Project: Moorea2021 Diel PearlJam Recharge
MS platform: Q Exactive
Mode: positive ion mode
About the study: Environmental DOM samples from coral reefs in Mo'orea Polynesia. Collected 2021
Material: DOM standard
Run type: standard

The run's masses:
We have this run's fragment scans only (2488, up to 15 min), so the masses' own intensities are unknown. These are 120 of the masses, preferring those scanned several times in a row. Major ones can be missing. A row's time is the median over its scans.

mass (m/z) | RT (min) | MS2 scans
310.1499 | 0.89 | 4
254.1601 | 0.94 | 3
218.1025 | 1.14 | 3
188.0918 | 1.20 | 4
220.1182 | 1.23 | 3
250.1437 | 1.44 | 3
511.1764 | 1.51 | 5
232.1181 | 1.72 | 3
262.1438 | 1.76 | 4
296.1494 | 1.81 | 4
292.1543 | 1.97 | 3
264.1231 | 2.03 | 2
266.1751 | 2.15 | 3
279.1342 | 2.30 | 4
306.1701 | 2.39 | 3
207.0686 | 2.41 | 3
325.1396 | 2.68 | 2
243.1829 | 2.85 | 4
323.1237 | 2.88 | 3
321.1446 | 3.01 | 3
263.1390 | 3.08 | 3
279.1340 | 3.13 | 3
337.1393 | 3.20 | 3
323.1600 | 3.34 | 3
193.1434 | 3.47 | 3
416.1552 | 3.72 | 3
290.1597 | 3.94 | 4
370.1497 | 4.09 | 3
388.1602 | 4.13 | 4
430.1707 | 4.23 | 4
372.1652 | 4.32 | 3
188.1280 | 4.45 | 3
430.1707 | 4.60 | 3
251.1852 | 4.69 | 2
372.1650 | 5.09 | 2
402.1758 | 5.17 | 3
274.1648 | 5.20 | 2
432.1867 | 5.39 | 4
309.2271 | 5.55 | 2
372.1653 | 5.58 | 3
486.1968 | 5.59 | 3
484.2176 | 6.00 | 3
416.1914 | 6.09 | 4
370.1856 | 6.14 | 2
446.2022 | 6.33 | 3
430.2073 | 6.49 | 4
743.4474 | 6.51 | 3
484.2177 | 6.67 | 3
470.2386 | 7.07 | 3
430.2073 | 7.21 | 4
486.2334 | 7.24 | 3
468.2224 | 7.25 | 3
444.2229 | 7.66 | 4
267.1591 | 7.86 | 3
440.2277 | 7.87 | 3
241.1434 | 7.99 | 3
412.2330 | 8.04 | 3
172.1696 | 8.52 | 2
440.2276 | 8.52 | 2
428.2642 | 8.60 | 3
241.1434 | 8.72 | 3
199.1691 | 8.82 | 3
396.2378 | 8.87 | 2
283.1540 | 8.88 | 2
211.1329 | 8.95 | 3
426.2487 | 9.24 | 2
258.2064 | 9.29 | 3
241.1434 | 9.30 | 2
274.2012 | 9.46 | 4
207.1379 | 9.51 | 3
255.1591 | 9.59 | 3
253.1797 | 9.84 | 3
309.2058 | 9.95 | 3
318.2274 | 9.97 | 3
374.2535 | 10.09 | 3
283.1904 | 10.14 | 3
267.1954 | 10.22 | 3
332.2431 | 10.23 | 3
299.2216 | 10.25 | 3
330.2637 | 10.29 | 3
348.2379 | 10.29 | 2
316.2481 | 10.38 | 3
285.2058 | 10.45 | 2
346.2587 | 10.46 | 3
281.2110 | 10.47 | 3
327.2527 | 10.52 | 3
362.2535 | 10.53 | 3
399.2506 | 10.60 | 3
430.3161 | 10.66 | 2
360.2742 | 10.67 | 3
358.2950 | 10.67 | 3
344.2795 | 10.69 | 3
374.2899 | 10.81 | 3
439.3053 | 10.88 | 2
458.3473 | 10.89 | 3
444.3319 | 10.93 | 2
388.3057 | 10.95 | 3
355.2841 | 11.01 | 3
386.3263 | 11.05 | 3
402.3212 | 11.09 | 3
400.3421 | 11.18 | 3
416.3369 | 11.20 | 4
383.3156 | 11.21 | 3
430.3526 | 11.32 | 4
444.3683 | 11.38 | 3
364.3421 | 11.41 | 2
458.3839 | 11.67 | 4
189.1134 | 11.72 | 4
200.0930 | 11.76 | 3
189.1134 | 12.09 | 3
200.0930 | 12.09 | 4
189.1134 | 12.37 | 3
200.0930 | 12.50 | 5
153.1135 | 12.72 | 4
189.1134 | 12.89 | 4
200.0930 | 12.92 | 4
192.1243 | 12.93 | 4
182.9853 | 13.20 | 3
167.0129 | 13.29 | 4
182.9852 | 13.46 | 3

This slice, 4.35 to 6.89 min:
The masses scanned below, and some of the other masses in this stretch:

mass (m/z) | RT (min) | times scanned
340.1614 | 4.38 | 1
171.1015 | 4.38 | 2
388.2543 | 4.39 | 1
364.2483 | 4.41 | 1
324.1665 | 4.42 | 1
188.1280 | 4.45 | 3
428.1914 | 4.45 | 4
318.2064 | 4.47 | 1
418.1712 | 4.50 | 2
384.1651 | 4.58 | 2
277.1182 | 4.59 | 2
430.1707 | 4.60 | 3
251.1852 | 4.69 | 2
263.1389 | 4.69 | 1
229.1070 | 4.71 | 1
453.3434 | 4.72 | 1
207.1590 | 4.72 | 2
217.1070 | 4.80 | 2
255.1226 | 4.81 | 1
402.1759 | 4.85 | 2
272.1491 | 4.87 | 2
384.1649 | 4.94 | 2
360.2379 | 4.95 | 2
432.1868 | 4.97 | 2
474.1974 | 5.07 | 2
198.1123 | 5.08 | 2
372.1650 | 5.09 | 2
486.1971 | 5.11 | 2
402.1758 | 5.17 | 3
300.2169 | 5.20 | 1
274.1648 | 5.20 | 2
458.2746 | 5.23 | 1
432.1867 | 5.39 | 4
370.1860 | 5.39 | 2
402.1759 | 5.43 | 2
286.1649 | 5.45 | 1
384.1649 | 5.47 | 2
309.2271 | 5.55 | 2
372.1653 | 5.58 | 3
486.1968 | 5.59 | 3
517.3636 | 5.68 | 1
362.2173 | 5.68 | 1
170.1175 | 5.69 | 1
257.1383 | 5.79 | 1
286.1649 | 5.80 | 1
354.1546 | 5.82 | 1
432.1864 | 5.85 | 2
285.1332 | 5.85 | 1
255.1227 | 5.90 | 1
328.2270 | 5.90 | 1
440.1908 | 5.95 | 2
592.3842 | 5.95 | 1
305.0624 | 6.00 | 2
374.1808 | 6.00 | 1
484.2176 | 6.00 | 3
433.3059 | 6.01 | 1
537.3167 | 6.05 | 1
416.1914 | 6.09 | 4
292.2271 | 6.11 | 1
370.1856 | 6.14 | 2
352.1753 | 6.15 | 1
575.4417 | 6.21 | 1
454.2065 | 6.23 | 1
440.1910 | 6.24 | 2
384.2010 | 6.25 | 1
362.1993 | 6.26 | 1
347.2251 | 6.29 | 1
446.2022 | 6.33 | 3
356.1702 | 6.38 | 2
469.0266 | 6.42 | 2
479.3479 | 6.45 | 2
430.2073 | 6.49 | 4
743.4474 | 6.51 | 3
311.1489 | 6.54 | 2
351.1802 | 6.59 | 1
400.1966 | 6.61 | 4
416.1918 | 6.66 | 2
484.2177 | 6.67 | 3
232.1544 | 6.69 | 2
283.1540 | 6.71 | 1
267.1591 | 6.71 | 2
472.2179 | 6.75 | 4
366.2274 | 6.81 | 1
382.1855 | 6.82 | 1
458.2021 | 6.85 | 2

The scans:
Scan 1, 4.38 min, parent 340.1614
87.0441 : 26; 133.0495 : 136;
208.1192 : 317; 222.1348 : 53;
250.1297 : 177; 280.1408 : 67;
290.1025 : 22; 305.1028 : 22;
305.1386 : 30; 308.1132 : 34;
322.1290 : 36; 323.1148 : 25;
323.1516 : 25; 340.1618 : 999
Neutral losses: C2H4O2 to 280.1408, C5H8O4 to 208.1192. Fragments with one fitting formula: 133.0495 C5H9O4+, 87.0441 C4H7O2+. No confident formula. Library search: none.

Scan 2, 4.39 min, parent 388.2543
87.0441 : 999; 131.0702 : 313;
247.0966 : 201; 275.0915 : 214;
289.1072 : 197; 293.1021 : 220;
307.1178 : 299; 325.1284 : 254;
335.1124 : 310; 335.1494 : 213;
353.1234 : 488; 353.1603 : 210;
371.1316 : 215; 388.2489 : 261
Tentative composition C16H38NO9+. This ion alone may not settle the call. Some main peaks are unassigned, so the spectrum may be mixed.

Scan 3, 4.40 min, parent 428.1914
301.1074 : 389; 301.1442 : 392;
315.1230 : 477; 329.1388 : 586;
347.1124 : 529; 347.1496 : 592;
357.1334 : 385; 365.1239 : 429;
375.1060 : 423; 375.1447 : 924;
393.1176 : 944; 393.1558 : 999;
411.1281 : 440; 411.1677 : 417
Likely formula C20H26O9 ([M+NH4]+, ion C20H30NO9+).
Peak assignments: 301.1074 C17H17O5+; 301.1442 C18H21O4+; 315.1230 C18H19O5+; 329.1388 C19H21O5+; 347.1124 C18H19O7+; 347.1496 C19H23O6+; 357.1334 C20H21O6+; 365.1239 C18H21O8+; 375.1447 C20H23O7+

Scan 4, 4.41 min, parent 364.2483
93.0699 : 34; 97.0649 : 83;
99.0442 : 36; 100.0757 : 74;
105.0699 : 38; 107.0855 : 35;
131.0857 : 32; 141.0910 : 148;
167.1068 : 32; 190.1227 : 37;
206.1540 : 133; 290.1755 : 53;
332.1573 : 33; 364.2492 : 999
Likely formula C21H33NO4 ([M+H]+, ion C21H34NO4+).
Peak assignments: 93.0699 C7H9+; 97.0649 C6H9O+; 99.0442 C5H7O2+; 100.0757 C5H10NO+; 105.0699 C8H9+; 107.0855 C8H11+; 131.0857 C10H11+; 141.0910 C8H13O2+; 167.1068 C10H15O2+; 190.1227 C12H16NO+; 206.1540 C13H20NO+; 290.1755 C17H24NO3+; 364.2492 C21H34NO4+ (precursor)

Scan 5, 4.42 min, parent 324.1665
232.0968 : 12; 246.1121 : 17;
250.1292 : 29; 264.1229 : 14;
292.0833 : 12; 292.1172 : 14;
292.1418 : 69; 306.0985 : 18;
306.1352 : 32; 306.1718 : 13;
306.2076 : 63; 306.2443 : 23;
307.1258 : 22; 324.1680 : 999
No confident formula. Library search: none.

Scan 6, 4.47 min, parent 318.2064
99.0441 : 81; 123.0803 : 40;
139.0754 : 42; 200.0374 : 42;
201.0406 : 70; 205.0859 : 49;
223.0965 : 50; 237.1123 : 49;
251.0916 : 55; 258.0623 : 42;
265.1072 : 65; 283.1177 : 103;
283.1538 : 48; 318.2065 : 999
Tentative composition C19H28NO3+.

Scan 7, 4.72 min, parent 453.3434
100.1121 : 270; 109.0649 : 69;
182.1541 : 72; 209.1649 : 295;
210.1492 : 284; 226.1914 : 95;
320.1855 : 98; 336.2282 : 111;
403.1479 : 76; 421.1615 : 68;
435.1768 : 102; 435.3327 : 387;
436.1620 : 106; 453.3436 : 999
Tentative composition C24H45N4O4+.
Peak assignments: 100.1121 C6H14N+; 109.0649 C7H9O+; 182.1541 C11H20NO+; 209.1649 C12H21N2O+; 210.1492 C12H20NO2+; 226.1914 C12H24N3O+; 336.2282 C18H30N3O3+; 435.3327 C24H43N4O3+; 453.3436 C24H45N4O4+ (precursor)

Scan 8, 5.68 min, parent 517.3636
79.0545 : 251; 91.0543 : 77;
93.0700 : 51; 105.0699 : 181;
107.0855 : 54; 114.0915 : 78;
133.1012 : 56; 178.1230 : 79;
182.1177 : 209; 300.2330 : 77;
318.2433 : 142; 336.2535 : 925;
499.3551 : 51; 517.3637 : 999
The ion is C30H49N2O5+.
Peak assignments: 79.0545 C6H7+; 91.0543 C7H7+; 93.0700 C7H9+; 105.0699 C8H9+; 107.0855 C8H11+; 114.0915 C6H12NO+; 133.1012 C10H13+; 178.1230 C11H16NO+; 182.1177 C10H16NO2+; 300.2330 C20H30NO+; 318.2433 C20H32NO2+; 336.2535 C20H34NO3+; 517.3637 C30H49N2O5+ (precursor)

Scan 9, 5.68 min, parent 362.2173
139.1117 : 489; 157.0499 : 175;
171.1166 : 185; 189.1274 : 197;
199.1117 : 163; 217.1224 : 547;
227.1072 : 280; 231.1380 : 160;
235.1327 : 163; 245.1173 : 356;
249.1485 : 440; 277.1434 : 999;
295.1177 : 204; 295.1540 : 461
Likely formula C17H28O7 ([M+NH4]+, ion C17H32NO7+).
Peak assignments: 139.1117 C9H15O+; 157.0499 C7H9O4+; 171.1166 C13H15+; 189.1274 C13H17O+; 199.1117 C14H15O+; 217.1224 C14H17O2+; 231.1380 C15H19O2+; 235.1327 C14H19O3+; 245.1173 C15H17O3+; 249.1485 C15H21O3+; 277.1434 C16H21O4+; 295.1540 C16H23O5+

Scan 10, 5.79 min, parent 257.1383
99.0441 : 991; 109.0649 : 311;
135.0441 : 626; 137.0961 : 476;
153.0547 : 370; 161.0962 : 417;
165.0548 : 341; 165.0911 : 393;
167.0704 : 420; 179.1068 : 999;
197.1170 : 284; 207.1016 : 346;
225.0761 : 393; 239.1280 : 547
Likely formula C13H20O5 ([M+H]+, ion C13H21O5+).
Peak assignments: 99.0441 C5H7O2+; 109.0649 C7H9O+; 135.0441 C8H7O2+; 137.0961 C9H13O+; 153.0547 C8H9O3+; 161.0962 C11H13O+; 165.0911 C10H13O2+; 167.0704 C9H11O3+; 179.1068 C11H15O2+; 197.1170 C11H17O3+; 207.1016 C12H15O3+; 239.1280 C13H19O4+

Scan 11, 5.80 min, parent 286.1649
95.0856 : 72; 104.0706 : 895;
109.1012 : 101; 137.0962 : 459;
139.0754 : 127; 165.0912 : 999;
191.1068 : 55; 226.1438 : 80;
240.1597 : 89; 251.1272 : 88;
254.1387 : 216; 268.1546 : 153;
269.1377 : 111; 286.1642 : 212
The ion is C14H24NO5+.
Peak assignments: 95.0856 C7H11+; 104.0706 C4H10NO2+; 109.1012 C8H13+; 137.0962 C9H13O+; 139.0754 C8H11O2+; 165.0912 C10H13O2+; 191.1068 C12H15O2+; 226.1438 C12H20NO3+; 240.1597 C13H22NO3+; 251.1272 C14H19O4+; 254.1387 C13H20NO4+; 268.1546 C14H22NO4+; 269.1377 C14H21O5+; 286.1642 C14H24NO5+ (precursor)

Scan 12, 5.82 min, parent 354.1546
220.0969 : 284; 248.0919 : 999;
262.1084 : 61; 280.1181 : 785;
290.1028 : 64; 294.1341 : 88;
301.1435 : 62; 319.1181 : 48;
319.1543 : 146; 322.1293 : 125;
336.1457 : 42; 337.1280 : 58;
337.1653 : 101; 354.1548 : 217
The ion is C17H24NO7+.
Peak assignments: 220.0969 C12H14NO3+; 248.0919 C13H14NO4+; 262.1084 C14H16NO4+; 280.1181 C14H18NO5+; 290.1028 C15H16NO5+; 294.1341 C15H20NO5+; 319.1181 C17H19O6+; 322.1293 C16H20NO6+; 337.1280 C17H21O7+; 354.1548 C17H24NO7+ (precursor)

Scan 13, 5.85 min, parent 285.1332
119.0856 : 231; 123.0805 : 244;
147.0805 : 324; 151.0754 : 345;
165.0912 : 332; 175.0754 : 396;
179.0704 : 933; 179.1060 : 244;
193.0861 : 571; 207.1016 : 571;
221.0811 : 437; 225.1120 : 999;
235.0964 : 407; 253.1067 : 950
Likely formula C14H20O6 ([M+H]+, ion C14H21O6+).
Peak assignments: 119.0856 C9H11+; 123.0805 C8H11O+; 147.0805 C10H11O+; 151.0754 C9H11O2+; 165.0912 C10H13O2+; 175.0754 C11H11O2+; 179.0704 C10H11O3+; 179.1060 C11H15O2+; 193.0861 C11H13O3+; 207.1016 C12H15O3+; 221.0811 C12H13O4+; 225.1120 C12H17O4+; 235.0964 C13H15O4+; 253.1067 C13H17O5+

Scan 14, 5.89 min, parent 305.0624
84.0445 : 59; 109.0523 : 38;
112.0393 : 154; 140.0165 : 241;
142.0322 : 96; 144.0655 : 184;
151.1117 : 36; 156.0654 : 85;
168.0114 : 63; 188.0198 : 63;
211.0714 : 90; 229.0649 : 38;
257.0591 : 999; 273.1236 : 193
The ion is C11H17N2O4S2+.
Peak assignments: 84.0445 C4H6NO+; 112.0393 C5H6NO2+; 140.0165 C6H6NOS+; 142.0322 C6H8NOS+; 144.0655 C6H10NO3+; 156.0654 C7H10NO3+; 168.0114 C7H6NO2S+; 188.0198 C7H10NOS2+; 211.0714 C9H11N2O4+; 257.0591 C10H13N2O4S+

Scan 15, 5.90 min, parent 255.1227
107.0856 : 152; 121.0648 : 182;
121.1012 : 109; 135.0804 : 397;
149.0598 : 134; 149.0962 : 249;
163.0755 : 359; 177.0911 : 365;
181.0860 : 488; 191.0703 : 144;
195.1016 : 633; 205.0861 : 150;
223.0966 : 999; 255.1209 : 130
Likely formula C13H18O5 ([M+H]+, ion C13H19O5+).
Peak assignments: 107.0856 C8H11+; 121.0648 C8H9O+; 121.1012 C9H13+; 135.0804 C9H11O+; 149.0598 C9H9O2+; 149.0962 C10H13O+; 163.0755 C10H11O2+; 177.0911 C11H13O2+; 181.0860 C10H13O3+; 191.0703 C11H11O3+; 195.1016 C11H15O3+; 205.0861 C12H13O3+; 223.0966 C12H15O4+; 255.1209 C13H19O5+ (precursor)

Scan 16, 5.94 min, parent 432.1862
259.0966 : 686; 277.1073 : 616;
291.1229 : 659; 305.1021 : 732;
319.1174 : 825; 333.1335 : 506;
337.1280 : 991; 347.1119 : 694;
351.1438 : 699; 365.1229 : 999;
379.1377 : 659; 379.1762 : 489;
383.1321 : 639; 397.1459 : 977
Likely formula C19H26O10 ([M+NH4]+, ion C19H30NO10+).
Peak assignments: 291.1229 C16H19O5+; 305.1021 C16H17O6+; 319.1174 C17H19O6+; 333.1335 C18H21O6+; 337.1280 C17H21O7+; 347.1119 C18H19O7+; 351.1438 C18H23O7+; 365.1229 C18H21O8+

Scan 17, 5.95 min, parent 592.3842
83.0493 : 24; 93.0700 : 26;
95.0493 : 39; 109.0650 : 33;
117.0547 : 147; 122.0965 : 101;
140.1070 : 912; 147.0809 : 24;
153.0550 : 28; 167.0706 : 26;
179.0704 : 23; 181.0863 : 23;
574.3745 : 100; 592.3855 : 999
Tentative composition C33H54NO8+.
Peak assignments: 95.0493 C6H7O+; 117.0547 C5H9O3+; 122.0965 C8H12N+; 140.1070 C8H14NO+; 574.3745 C33H52NO7+; 592.3855 C33H54NO8+ (precursor)

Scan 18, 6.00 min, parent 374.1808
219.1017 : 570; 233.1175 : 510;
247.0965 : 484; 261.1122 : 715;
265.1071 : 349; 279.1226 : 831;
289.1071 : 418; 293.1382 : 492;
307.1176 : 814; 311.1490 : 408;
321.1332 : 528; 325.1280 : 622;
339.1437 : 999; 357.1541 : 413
Likely formula C17H24O8 ([M+NH4]+, ion C17H28NO8+).
Peak assignments: 233.1175 C14H17O3+; 247.0965 C14H15O4+; 261.1122 C15H17O4+; 265.1071 C14H17O5+; 279.1226 C15H19O5+; 289.1071 C16H17O5+; 293.1382 C16H21O5+; 307.1176 C16H19O6+; 311.1490 C16H23O6+; 321.1332 C17H21O6+; 325.1280 C16H21O7+; 339.1437 C17H23O7+; 357.1541 C17H25O8+

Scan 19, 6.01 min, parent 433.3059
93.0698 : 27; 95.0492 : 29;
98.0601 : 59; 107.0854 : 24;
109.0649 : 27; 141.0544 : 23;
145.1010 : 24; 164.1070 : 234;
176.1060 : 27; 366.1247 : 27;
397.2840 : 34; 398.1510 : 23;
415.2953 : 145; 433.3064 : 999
The ion is C25H41N2O4+.
Peak assignments: 93.0698 C7H9+; 95.0492 C6H7O+; 98.0601 C5H8NO+; 107.0854 C8H11+; 109.0649 C7H9O+; 141.0544 C7H9O3+; 145.1010 C11H13+; 164.1070 C10H14NO+; 397.2840 C25H37N2O2+; 415.2953 C25H39N2O3+; 433.3064 C25H41N2O4+ (precursor)

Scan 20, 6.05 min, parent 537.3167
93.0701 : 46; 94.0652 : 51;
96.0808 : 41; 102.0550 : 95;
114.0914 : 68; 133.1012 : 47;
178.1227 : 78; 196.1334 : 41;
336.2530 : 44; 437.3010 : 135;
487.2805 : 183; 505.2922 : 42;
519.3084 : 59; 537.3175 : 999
The ion is C28H45N2O8+.
Peak assignments: 93.0701 C7H9+; 94.0652 C6H8N+; 96.0808 C6H10N+; 102.0550 C4H8NO2+; 114.0914 C6H12NO+; 133.1012 C10H13+; 178.1227 C11H16NO+; 196.1334 C11H18NO2+; 336.2530 C20H34NO3+; 437.3010 C24H41N2O5+; 487.2805 C27H39N2O6+; 505.2922 C27H41N2O7+; 537.3175 C28H45N2O8+ (precursor)

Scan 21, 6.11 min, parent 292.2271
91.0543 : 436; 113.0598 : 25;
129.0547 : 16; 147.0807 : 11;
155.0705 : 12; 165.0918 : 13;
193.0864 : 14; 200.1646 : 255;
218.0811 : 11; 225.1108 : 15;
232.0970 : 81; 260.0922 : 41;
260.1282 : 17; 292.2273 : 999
Likely formula C18H30NO2 ([M]+, ion C18H30NO2+).
Peak assignments: 91.0543 C7H7+; 113.0598 C6H9O2+; 200.1646 C11H22NO2+; 292.2273 C18H30NO2+ (precursor)
Possible structures for C18H30NO2 [M]+ (probability): 0.16 C[N+](C)(CCCCCCCCC(=O)O)Cc1ccccc1 (in silico); 0.84 something else

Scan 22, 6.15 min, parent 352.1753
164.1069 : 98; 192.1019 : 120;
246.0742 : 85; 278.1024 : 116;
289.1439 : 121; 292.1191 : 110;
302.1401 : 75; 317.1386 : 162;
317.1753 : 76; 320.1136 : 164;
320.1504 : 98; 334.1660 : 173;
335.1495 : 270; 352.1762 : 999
The ion is C18H26NO6+.
Peak assignments: 164.1069 C10H14NO+; 192.1019 C11H14NO2+; 278.1024 C14H16NO5+; 289.1439 C17H21O4+; 317.1386 C18H21O5+; 334.1660 C18H24NO5+; 335.1495 C18H23O6+; 352.1762 C18H26NO6+ (precursor)

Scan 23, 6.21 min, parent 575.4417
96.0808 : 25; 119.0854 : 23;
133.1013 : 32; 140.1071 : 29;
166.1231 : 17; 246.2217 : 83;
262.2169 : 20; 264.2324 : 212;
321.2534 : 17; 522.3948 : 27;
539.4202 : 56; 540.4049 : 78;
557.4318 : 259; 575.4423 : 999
Likely formula C34H58N2O5 ([M+H]+, ion C34H59N2O5+).
Peak assignments: 96.0808 C6H10N+; 119.0854 C9H11+; 133.1013 C10H13+; 140.1071 C8H14NO+; 166.1231 C10H16NO+; 246.2217 C17H28N+; 262.2169 C17H28NO+; 264.2324 C17H30NO+; 321.2534 C19H33N2O2+; 522.3948 C34H52NO3+; 539.4202 C34H55N2O3+; 540.4049 C34H54NO4+; 557.4318 C34H57N2O4+; 575.4423 C34H59N2O5+ (precursor)

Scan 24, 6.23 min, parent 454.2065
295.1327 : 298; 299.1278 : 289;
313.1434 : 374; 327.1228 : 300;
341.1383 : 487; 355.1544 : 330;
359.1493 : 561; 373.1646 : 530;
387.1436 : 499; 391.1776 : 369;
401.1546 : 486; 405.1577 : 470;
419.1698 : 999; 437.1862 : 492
Likely formula C22H28O9 ([M+NH4]+, ion C22H32NO9+).
Peak assignments: 295.1327 C19H19O3+; 313.1434 C19H21O4+; 327.1228 C19H19O5+; 341.1383 C20H21O5+; 355.1544 C21H23O5+; 359.1493 C20H23O6+; 373.1646 C21H25O6+; 387.1436 C21H23O7+; 419.1698 C22H27O8+

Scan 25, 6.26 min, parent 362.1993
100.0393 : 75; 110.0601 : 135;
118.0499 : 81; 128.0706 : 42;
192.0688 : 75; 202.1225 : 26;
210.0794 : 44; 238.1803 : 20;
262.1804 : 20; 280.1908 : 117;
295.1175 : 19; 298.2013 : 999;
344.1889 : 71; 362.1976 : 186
C17H32NO5S+ fits the precursor's mass; [M+H]+ of C17H31NO5S. Structure not assigned.
Peak assignments: 100.0393 C4H6NO2+; 110.0601 C6H8NO+; 118.0499 C4H8NO3+; 128.0706 C6H10NO2+; 192.0688 C7H14NO3S+; 210.0794 C7H16NO4S+; 280.1908 C16H26NO3+; 298.2013 C16H28NO4+; 344.1889 C17H30NO4S+; 362.1976 C17H32NO5S+ (precursor)

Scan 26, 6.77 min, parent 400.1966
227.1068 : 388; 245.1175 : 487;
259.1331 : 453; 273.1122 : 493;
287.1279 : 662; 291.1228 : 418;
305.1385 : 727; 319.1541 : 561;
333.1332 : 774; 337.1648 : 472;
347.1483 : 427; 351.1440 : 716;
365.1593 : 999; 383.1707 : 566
Likely formula C19H26O8 ([M+NH4]+, ion C19H30NO8+).
Peak assignments: 259.1331 C16H19O3+; 273.1122 C16H17O4+; 287.1279 C17H19O4+; 291.1228 C16H19O5+; 305.1385 C17H21O5+; 319.1541 C18H23O5+; 333.1332 C18H21O6+; 337.1648 C18H25O6+; 347.1483 C19H23O6+; 351.1440 C18H23O7+; 365.1593 C19H25O7+; 383.1707 C19H27O8+

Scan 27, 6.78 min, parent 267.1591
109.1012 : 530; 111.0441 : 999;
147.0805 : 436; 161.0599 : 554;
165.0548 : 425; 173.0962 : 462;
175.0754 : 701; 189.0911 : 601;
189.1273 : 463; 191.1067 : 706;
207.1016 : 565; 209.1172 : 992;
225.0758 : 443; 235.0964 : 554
The ion is C15H23O4+.
Peak assignments: 109.1012 C8H13+; 111.0441 C6H7O2+; 147.0805 C10H11O+; 165.0548 C9H9O3+; 173.0962 C12H13O+; 189.0911 C12H13O2+; 189.1273 C13H17O+; 191.1067 C12H15O2+; 207.1016 C12H15O3+; 209.1172 C12H17O3+

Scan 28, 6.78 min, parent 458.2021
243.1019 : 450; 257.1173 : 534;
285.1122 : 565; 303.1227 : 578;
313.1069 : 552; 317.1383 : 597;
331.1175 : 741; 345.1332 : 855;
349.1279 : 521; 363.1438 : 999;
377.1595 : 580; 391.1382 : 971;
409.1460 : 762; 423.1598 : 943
The ion is C21H32NO10+.
Peak assignments: 243.1019 C15H15O3+; 313.1069 C18H17O5+; 317.1383 C18H21O5+; 331.1175 C18H19O6+; 345.1332 C19H21O6+; 349.1279 C18H21O7+; 363.1438 C19H23O7+; 377.1595 C20H25O7+; 391.1382 C20H23O8+

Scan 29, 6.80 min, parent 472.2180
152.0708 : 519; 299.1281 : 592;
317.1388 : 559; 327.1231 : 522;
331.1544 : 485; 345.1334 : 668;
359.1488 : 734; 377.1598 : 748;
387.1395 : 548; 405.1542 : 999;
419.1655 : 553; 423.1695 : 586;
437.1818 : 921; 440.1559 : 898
The ion is C22H34NO10+.
Peak assignments: 152.0708 C8H10NO2+; 327.1231 C19H19O5+; 331.1544 C19H23O5+; 345.1334 C19H21O6+; 359.1488 C20H23O6+; 377.1598 C20H25O7+; 405.1542 C21H25O8+; 437.1818 C22H29O9+

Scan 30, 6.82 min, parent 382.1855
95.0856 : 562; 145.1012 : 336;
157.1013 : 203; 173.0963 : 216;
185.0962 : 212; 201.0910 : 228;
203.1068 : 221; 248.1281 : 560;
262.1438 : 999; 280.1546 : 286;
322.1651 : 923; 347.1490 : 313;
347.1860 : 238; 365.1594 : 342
The ion is C19H28NO7+.
Peak assignments: 95.0856 C7H11+; 145.1012 C11H13+; 157.1013 C12H13+; 173.0963 C12H13O+; 185.0962 C13H13O+; 201.0910 C13H13O2+; 203.1068 C13H15O2+; 248.1281 C14H18NO3+; 262.1438 C15H20NO3+; 280.1546 C15H22NO4+; 322.1651 C17H24NO5+; 347.1490 C19H23O6+; 365.1594 C19H25O7+

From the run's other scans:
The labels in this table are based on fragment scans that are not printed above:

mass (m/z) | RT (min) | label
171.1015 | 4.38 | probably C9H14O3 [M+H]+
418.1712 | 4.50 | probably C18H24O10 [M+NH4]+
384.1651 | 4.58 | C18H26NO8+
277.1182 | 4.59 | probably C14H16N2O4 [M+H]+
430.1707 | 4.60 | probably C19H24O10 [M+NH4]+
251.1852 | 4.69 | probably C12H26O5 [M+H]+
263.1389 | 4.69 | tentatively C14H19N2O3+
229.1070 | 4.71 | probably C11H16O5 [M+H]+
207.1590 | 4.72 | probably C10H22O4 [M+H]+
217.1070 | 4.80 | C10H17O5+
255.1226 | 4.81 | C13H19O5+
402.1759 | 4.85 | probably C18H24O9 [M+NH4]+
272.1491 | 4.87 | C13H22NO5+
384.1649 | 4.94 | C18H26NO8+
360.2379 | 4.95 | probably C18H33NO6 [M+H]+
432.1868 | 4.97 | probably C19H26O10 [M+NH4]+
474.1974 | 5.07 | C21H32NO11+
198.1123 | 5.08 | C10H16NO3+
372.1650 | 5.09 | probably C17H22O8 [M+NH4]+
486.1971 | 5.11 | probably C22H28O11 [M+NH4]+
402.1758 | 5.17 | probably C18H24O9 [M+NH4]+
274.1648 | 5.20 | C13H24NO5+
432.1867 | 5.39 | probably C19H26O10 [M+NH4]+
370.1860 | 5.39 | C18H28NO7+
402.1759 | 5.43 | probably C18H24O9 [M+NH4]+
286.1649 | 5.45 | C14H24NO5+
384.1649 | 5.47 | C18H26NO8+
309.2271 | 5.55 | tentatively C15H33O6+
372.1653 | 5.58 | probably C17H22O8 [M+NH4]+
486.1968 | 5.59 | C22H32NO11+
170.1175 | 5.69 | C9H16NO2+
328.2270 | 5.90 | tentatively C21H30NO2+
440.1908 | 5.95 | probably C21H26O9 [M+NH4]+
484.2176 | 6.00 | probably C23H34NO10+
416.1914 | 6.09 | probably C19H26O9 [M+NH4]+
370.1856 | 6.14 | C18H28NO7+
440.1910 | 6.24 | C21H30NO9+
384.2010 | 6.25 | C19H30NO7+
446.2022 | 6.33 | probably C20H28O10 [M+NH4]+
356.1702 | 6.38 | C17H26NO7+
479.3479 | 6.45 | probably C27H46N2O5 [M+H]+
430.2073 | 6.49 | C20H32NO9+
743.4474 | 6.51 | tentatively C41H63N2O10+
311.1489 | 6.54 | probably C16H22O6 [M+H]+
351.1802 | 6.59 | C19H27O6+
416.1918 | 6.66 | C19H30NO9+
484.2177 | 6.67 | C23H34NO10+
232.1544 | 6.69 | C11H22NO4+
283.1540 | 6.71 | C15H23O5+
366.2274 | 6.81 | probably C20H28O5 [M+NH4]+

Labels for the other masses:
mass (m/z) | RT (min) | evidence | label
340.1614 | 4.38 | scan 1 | unassigned
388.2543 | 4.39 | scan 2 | tentatively C16H38NO9+ (the spectrum may be mixed), in a PEG-type series, so probably a contaminant
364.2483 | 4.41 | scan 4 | probably C21H33NO4 [M+H]+
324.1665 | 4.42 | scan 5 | unassigned
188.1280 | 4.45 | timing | probably [M+NH4]+ of the molecule that gives 171.1015 (C9H14O3)
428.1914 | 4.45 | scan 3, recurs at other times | probably C20H26O9 [M+NH4]+ (perhaps background, or a peak's tail)
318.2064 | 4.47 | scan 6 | tentatively C19H28NO3+
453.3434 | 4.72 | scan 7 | tentatively C24H45N4O4+
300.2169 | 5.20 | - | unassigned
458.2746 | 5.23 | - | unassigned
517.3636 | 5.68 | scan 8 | C30H49N2O5+
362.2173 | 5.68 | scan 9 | probably C17H28O7 [M+NH4]+
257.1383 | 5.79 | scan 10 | probably C13H20O5 [M+H]+
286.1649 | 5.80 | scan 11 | C14H24NO5+
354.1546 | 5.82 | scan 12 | C17H24NO7+
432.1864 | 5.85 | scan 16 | probably C19H26O10 [M+NH4]+
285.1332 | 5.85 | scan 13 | probably C14H20O6 [M+H]+
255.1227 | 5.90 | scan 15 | probably C13H18O5 [M+H]+
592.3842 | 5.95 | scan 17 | tentatively C33H54NO8+
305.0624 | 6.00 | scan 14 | C11H17N2O4S2+
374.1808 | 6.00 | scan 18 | probably C17H24O8 [M+NH4]+
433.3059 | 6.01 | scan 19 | C25H41N2O4+
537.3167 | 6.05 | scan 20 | C28H45N2O8+
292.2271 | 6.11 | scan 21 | probably C18H30NO2 [M]+
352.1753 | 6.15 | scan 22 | C18H26NO6+
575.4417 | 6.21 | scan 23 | probably C34H58N2O5 [M+H]+
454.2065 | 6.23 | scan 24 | probably C22H28O9 [M+NH4]+
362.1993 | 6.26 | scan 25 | probably C17H31NO5S [M+H]+
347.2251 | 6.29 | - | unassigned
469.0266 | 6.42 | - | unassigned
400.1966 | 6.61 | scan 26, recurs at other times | probably C19H26O8 [M+NH4]+ (perhaps background, or a peak's tail)
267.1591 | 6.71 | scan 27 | C15H23O4+
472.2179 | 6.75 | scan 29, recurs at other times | C22H34NO10+ (perhaps background, or a peak's tail)
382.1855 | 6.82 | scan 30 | C19H28NO7+
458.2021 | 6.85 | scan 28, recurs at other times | C21H32NO10+ (perhaps background, or a peak's tail)

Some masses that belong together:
- At 4.38 min, 2 masses probably come from one molecule, C9H14O3: 171.1015 [M+H]+ and 188.1280 [M+NH4]+.